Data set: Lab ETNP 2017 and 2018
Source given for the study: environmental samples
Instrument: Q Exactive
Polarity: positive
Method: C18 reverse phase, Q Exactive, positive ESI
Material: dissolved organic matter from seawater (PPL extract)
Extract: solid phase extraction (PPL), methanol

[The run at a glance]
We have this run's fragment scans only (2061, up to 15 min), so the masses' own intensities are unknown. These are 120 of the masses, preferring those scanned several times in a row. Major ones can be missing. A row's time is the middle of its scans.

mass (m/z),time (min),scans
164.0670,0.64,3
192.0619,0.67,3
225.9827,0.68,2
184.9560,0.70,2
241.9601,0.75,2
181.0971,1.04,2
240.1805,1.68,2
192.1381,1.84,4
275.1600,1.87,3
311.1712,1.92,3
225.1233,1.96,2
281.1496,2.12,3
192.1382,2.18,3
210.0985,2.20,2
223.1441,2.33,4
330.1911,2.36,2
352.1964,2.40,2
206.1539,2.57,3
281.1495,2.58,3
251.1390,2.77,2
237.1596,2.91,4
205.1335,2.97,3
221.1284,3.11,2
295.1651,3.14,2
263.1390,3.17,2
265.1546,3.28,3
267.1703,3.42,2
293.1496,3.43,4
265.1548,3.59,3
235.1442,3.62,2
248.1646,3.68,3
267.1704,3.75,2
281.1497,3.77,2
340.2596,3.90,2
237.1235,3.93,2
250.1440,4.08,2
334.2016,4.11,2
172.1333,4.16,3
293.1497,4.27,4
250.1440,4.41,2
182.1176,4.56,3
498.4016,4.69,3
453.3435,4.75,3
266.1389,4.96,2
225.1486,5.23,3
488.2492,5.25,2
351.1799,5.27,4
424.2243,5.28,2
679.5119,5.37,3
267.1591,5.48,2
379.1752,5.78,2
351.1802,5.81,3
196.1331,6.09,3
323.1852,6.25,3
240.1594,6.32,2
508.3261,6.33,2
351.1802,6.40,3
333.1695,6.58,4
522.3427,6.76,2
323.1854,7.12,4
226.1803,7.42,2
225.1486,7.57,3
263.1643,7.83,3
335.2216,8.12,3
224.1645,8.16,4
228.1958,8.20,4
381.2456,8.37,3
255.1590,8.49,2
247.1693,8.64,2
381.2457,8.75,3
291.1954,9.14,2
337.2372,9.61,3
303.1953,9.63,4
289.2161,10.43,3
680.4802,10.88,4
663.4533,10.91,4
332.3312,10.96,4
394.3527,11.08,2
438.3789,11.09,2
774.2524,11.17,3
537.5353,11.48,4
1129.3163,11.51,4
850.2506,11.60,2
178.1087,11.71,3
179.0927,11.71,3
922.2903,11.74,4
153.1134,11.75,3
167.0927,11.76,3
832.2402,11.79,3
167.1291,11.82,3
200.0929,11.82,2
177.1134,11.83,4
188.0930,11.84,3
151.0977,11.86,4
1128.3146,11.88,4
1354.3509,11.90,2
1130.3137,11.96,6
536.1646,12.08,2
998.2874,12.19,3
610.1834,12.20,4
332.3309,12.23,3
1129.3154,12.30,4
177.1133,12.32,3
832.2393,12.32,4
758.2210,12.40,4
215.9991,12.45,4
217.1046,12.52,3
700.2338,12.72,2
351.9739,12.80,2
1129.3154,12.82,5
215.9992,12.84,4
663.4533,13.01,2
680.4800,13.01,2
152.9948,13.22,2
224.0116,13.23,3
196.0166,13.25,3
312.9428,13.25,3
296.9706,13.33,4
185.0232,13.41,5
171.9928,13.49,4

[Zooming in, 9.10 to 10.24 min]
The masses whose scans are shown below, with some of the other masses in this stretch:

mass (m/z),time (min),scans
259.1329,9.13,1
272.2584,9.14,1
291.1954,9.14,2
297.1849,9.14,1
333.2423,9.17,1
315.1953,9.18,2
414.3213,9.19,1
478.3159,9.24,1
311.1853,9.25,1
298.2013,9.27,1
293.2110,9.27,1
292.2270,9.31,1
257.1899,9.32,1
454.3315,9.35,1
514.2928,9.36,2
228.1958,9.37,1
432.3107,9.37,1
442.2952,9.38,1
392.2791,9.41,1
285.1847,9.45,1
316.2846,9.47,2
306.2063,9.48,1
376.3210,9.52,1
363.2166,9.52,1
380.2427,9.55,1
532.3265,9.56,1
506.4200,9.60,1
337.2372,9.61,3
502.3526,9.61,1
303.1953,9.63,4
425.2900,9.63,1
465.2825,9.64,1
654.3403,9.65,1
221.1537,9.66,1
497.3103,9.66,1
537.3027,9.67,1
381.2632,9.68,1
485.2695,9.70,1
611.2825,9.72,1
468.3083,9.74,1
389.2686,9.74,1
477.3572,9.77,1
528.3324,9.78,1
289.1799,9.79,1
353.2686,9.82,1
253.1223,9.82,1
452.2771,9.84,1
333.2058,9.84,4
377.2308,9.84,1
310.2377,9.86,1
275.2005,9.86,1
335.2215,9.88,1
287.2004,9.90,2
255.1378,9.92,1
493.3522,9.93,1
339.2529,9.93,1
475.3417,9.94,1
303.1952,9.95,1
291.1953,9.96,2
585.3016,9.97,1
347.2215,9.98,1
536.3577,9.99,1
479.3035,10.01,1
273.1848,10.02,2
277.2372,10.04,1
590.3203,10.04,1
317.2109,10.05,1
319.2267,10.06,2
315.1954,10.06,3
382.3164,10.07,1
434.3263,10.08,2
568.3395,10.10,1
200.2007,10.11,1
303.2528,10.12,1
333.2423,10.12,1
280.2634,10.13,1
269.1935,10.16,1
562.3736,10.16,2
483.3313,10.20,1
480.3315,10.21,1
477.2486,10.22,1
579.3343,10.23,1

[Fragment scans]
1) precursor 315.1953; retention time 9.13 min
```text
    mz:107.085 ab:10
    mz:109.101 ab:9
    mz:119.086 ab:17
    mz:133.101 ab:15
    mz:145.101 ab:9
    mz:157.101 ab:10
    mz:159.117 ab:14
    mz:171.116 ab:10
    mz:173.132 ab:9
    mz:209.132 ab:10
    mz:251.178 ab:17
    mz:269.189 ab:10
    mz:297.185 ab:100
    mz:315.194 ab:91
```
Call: Level 3: related to the [M+H-H2O]+ ion of Iloprost, CC#CCC(C)C(O)C=CC1C(O)CC2CC(=CCCCC(=O)O)CC21, with -C2H4 (-28.0313 Da). That gives C20H27O3+. Treat the relationship as a lead only.

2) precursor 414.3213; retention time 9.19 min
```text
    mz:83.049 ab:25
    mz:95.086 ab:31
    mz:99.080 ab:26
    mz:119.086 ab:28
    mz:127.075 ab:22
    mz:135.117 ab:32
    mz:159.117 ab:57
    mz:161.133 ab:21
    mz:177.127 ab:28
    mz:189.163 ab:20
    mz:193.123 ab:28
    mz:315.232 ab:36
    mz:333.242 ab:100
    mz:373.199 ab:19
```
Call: Ion formula probably C23H44NO5+. Estimated probability 0.54.

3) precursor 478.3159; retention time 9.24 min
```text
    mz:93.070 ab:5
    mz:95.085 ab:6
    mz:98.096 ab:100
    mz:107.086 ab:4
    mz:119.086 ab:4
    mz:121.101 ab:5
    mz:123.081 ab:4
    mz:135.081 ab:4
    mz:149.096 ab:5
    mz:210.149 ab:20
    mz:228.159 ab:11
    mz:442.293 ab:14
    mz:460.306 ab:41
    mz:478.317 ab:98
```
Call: Composition C27H44NO6+; not identified further. Estimated probability 0.99.

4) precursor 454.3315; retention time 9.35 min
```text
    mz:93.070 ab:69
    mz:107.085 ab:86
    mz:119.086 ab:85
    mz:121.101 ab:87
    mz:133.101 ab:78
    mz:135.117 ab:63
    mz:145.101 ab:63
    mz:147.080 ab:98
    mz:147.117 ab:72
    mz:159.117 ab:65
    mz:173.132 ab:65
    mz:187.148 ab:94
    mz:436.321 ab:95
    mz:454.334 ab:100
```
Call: Composition C29H44NO3+; not identified further. Estimated probability 0.99.

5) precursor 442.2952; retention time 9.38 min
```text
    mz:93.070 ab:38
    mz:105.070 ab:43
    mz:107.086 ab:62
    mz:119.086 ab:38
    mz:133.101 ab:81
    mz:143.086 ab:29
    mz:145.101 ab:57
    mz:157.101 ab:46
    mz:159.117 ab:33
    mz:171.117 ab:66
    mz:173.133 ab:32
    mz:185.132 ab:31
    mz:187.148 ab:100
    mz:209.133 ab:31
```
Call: Composition C27H40NO4+; not identified further. Estimated probability 0.95.

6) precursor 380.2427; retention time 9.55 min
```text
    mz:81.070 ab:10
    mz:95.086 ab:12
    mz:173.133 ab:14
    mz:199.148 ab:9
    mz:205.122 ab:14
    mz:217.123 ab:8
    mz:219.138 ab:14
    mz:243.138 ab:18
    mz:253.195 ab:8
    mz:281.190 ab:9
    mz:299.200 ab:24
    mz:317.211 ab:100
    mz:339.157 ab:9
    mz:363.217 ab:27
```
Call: Ion formula probably C21H34NO5+. Estimated probability 0.81.

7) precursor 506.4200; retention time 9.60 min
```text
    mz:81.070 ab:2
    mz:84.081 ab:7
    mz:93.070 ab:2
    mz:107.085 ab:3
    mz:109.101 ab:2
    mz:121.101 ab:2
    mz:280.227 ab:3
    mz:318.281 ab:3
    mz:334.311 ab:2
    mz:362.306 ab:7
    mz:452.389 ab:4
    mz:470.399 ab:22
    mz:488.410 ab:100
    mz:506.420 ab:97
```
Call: Composition C31H56NO4+; not identified further. Estimated probability 0.90.

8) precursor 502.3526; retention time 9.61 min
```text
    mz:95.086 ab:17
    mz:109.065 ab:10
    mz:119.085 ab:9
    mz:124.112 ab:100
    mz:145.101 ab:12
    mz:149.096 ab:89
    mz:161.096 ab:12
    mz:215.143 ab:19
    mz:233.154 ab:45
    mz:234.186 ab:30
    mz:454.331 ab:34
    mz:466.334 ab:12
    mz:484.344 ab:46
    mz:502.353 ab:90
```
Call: Composition C30H48NO5+; not identified further. Estimated probability 0.99.

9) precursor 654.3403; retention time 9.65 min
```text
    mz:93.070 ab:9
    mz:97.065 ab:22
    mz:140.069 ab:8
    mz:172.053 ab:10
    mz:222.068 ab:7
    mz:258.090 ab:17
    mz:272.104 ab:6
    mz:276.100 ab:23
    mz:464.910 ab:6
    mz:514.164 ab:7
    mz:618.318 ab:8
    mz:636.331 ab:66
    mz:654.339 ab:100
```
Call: Mass differences fit H2O to 636.331. Low-mass fragments fit 97.065 C6H9O+, 93.070 C7H9+. Formula candidates: C33H53NO10P+ 0.78. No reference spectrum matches.

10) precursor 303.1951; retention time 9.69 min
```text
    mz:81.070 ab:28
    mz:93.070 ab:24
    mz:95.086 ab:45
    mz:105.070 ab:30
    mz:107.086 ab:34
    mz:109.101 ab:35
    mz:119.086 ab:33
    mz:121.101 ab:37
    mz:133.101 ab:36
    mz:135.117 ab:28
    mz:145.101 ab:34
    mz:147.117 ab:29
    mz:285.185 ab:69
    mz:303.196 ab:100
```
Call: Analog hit: a known compound | C=C1CCC2C(C)(C(=O)O)CCCC2(C)C1CCC(=CCO)CO | [M+H-H2O]+ | delta -16.0313 | -CH4. That gives C19H27O3+. The link is tentative.

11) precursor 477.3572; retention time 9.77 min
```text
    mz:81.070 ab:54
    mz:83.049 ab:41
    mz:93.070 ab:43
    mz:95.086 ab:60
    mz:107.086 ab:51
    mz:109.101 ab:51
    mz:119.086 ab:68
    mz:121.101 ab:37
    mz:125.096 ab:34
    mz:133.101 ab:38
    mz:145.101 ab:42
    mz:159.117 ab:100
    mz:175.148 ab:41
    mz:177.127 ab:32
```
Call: Composition C29H49O5+; not identified further. Estimated probability 0.99.

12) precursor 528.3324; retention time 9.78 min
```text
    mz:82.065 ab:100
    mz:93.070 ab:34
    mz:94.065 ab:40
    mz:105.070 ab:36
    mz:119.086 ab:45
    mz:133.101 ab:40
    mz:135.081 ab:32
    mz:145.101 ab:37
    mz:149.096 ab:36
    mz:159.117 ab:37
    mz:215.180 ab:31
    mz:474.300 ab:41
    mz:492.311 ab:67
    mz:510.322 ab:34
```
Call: Composition C31H46NO6+; not identified further. Estimated probability 0.99.

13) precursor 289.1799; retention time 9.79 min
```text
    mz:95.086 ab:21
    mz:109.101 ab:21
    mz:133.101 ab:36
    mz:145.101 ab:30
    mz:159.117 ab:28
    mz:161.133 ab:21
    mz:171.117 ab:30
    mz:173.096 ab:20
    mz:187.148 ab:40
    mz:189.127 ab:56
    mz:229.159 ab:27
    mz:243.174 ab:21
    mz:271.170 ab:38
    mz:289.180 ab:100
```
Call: Composition C18H25O3+; not identified further. Estimated probability 1.00.

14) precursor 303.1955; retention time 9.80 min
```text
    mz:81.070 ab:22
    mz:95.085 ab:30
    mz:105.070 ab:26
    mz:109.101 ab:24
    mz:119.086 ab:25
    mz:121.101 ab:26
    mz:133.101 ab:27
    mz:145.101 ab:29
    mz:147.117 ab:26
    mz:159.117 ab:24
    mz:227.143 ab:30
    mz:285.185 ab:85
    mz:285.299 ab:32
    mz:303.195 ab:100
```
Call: Composition C19H27O3+; not identified further. Estimated probability 1.00.

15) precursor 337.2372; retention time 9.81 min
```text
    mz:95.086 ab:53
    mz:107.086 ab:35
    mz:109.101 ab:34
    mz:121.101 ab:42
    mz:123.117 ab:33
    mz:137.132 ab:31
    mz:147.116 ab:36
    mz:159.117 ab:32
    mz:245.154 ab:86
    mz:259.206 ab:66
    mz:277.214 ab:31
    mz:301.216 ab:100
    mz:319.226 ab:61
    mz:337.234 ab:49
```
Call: Composition C20H33O4+; not identified further. Estimated probability 0.99.

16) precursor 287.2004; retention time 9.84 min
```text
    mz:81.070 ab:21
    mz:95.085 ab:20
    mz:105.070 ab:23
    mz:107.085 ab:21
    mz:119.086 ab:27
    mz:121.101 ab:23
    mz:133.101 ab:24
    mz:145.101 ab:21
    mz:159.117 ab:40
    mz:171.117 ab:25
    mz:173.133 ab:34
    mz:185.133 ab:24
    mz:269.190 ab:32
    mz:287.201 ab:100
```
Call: Composition C19H27O2+; not identified further. Estimated probability 0.99.

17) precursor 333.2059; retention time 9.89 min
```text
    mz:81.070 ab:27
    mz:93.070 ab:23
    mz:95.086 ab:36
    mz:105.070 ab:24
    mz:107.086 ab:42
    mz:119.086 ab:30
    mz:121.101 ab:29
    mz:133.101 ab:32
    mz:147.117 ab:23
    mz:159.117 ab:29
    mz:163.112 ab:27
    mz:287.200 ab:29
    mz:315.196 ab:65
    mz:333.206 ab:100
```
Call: Composition C20H29O4+; not identified further. Estimated probability 1.00.

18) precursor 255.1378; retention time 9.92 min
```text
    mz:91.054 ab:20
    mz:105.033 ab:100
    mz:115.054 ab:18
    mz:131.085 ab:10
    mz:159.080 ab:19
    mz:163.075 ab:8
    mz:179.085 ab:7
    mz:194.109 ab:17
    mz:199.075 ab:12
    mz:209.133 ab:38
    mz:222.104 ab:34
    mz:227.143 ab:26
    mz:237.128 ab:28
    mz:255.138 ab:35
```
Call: Composition C17H19O2+; not identified further. Estimated probability 1.00.

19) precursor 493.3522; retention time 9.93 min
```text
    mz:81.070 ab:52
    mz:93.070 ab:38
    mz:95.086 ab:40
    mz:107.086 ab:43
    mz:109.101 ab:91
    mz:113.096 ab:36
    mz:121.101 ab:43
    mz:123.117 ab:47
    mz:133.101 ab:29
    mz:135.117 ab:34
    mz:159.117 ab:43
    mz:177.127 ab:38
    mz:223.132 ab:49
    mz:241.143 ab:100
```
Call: Composition C29H49O6+; not identified further. Estimated probability 1.00.

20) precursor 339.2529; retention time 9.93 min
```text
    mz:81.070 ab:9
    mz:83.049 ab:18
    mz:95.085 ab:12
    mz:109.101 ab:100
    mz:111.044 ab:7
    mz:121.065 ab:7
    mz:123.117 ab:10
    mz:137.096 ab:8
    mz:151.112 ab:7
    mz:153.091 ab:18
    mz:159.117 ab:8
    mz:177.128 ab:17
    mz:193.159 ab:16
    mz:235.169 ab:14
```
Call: Likely formula C20H34O4 ([M+H]+, ion C20H35O4+). Estimated probability 0.80.

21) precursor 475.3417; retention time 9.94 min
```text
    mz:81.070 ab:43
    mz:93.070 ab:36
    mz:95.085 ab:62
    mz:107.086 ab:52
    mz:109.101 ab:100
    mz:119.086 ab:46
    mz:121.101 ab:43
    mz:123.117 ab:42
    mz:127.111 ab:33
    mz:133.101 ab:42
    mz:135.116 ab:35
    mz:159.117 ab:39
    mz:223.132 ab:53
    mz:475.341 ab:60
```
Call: Composition C29H47O5+; not identified further. Estimated probability 0.98.

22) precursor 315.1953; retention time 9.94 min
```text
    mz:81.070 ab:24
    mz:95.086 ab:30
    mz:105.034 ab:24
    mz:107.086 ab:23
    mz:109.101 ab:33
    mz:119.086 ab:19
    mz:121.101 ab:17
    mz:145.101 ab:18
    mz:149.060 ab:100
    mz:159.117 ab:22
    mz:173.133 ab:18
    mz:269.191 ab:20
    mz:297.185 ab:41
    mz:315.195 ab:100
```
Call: Composition C20H27O3+; not identified further. Estimated probability 1.00.

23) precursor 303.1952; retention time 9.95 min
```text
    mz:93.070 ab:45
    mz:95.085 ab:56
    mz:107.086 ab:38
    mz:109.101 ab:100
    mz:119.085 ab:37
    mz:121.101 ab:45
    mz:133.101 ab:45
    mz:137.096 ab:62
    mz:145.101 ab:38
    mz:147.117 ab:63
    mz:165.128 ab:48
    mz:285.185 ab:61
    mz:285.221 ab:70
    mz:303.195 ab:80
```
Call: Composition C19H27O3+; not identified further. Estimated probability 1.00.

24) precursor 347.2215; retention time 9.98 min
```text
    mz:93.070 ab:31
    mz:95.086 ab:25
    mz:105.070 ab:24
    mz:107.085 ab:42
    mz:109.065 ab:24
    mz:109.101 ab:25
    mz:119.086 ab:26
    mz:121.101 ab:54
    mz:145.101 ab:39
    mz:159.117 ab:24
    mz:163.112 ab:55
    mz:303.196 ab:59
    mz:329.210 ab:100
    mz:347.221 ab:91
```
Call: Likely formula C21H30O4 ([M+H]+, ion C21H31O4+). Estimated probability 0.84.

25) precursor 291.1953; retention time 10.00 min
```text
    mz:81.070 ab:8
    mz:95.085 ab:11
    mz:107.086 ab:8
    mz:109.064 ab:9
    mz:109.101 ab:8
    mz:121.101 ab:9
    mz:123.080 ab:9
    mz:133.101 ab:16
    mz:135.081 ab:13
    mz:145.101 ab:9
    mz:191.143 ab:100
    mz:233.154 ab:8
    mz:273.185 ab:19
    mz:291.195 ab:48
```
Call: Composition C18H27O3+; not identified further. Estimated probability 1.00.

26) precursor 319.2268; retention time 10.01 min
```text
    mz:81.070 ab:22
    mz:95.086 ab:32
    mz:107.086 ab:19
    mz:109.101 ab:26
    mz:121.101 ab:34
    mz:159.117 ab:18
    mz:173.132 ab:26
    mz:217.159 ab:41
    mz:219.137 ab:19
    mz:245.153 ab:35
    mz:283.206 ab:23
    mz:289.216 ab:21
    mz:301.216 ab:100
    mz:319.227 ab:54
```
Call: Composition C20H31O3+; not identified further. Estimated probability 1.00.

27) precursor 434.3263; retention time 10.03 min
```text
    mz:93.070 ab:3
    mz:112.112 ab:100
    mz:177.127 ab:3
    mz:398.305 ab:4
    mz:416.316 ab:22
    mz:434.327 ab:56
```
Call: Composition C26H44NO4+; not identified further. Estimated probability 1.00.

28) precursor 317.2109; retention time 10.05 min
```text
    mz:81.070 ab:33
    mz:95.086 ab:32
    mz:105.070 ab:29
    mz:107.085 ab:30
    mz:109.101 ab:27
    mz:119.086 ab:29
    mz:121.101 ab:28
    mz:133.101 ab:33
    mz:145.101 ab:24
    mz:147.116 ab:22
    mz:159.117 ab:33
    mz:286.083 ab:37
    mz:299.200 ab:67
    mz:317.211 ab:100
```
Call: Composition C20H29O3+; not identified further. Estimated probability 1.00.

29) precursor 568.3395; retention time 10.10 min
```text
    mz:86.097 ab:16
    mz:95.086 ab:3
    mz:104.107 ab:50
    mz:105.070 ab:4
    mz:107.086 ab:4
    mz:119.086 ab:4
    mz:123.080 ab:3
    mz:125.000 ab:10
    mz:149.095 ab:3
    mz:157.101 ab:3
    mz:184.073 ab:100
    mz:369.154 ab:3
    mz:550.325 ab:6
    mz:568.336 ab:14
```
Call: Lipid: LPC 22:6 (C30H50NO7P, [M+H]+). Double-bond position and branching are not determined.

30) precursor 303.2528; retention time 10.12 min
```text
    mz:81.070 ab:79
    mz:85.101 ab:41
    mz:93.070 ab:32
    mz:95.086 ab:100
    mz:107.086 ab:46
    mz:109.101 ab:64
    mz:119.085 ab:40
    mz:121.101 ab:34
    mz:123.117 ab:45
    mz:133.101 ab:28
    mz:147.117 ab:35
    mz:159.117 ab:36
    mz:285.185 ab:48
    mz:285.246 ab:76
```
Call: Likely formula C17H34O4 ([M+H]+, ion C17H35O4+). Estimated probability 0.95.

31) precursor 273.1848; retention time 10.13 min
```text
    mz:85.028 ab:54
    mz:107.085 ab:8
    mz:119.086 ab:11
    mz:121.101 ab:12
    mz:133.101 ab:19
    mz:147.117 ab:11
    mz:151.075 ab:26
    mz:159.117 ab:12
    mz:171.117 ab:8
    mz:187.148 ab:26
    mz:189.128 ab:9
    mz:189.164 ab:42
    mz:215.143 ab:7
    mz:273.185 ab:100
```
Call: Composition C18H25O2+; not identified further. Estimated probability 0.99.

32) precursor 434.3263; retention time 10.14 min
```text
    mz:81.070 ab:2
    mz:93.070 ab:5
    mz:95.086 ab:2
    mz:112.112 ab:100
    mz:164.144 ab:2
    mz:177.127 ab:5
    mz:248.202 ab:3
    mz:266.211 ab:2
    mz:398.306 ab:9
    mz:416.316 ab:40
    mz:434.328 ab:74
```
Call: Composition C26H44NO4+; not identified further. Estimated probability 1.00.

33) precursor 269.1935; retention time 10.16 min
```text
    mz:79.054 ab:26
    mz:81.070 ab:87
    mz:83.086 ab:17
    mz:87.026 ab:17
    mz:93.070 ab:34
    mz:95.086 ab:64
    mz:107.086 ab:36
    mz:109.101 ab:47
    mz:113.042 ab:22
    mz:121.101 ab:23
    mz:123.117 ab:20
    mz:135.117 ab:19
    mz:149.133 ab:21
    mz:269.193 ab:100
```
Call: Low-mass fragments fit 109.101 C8H13+, 107.086 C8H11+, 95.086 C7H11+, 93.070 C7H9+, 81.070 C6H9+. Formula candidates: C16H29OS+ 0.48. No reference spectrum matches.

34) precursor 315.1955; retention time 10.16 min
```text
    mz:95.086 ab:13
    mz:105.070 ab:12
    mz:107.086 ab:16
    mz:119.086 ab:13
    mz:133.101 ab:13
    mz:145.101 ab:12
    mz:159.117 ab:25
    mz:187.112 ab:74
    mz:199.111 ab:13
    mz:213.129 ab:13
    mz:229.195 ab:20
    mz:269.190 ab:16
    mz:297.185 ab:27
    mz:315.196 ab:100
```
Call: Composition C20H27O3+; not identified further. Estimated probability 1.00.

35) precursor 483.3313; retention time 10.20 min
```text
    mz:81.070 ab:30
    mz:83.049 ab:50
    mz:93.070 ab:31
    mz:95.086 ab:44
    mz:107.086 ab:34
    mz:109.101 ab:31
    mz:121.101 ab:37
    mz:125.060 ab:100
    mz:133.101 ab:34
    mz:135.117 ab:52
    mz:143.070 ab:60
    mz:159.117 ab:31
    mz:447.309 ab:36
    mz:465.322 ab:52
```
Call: Composition C27H47O7+; not identified further. Estimated probability 0.99.

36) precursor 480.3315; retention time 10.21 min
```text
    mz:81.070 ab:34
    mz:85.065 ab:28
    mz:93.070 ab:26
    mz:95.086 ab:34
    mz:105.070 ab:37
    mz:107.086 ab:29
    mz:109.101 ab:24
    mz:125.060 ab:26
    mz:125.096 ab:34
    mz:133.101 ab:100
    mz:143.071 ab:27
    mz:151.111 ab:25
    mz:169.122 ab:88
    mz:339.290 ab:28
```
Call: Composition C27H46NO6+; not identified further. Estimated probability 1.00.

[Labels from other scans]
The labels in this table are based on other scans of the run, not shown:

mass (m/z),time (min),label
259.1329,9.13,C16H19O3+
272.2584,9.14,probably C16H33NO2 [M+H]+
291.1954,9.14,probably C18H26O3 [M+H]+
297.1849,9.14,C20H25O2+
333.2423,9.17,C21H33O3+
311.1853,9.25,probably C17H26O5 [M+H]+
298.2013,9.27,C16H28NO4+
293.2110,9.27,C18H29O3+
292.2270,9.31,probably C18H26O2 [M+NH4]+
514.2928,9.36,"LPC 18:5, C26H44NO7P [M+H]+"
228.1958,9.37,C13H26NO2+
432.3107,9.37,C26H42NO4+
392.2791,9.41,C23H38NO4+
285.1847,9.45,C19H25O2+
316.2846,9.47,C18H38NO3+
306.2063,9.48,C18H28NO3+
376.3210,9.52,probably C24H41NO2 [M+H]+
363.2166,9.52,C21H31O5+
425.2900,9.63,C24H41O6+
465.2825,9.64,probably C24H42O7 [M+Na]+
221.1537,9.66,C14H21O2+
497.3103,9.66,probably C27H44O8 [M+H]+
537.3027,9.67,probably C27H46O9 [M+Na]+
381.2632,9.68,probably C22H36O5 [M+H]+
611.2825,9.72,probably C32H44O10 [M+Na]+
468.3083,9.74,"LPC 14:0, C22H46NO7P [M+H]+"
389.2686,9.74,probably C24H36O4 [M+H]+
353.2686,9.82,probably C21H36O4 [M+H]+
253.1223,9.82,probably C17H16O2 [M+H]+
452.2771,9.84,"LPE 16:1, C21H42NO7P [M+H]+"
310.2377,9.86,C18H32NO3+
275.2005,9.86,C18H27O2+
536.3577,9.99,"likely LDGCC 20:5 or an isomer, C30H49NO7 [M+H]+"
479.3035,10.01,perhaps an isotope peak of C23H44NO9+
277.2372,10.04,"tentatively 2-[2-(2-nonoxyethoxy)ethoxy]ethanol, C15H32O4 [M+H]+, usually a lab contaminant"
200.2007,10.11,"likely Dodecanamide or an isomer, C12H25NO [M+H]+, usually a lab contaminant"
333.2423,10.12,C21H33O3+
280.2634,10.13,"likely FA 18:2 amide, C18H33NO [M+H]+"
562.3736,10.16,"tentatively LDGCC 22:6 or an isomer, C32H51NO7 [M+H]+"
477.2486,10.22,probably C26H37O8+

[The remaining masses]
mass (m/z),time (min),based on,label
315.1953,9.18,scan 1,C20H27O3+
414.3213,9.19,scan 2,tentatively C23H44NO5+
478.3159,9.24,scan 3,C27H44NO6+
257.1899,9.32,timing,probably [M+H-H2O]+ of the molecule that gives 292.2270 (C18H26O2)
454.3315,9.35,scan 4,C29H44NO3+
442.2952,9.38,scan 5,C27H40NO4+
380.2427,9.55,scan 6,tentatively C21H34NO5+
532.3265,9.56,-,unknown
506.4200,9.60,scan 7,C31H56NO4+
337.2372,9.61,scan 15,C20H33O4+
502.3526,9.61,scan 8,C30H48NO5+
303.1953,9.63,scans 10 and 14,C19H27O3+
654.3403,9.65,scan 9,unknown
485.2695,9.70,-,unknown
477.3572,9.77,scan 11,C29H49O5+
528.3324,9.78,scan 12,C31H46NO6+
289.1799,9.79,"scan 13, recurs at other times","C18H25O3+ (perhaps background, or a peak's tail)"
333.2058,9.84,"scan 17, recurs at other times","C20H29O4+ (perhaps background, or a peak's tail)"
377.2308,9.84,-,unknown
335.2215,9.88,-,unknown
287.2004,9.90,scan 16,C19H27O2+
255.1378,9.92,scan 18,C17H19O2+
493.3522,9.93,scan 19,C29H49O6+
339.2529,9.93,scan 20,probably C20H34O4 [M+H]+
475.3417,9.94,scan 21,C29H47O5+
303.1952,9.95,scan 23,C19H27O3+
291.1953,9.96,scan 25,C18H27O3+
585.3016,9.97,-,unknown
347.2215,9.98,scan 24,probably C21H30O4 [M+H]+
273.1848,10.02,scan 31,C18H25O2+
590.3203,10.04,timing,probably [M+Na]+ of the molecule that gives 568.3395 (LPC 22:6)
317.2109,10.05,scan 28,C20H29O3+
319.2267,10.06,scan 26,C20H31O3+
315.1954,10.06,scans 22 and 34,C20H27O3+
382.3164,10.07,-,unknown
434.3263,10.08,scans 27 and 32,C26H44NO4+
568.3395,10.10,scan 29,"LPC 22:6, C30H50NO7P [M+H]+"
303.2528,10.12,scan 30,probably C17H34O4 [M+H]+
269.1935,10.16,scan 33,unknown
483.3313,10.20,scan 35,C27H47O7+
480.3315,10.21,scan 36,C27H46NO6+
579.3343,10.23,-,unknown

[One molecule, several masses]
- At 9.31 min, 2 masses probably come from one molecule, C18H26O2: 292.2270 [M+NH4]+ and 257.1899 [M+H-H2O]+.
- At 10.10 min, 2 masses probably come from one molecule, LPC 22:6 (C30H50NO7P): 568.3395 [M+H]+ and 590.3203 [M+Na]+.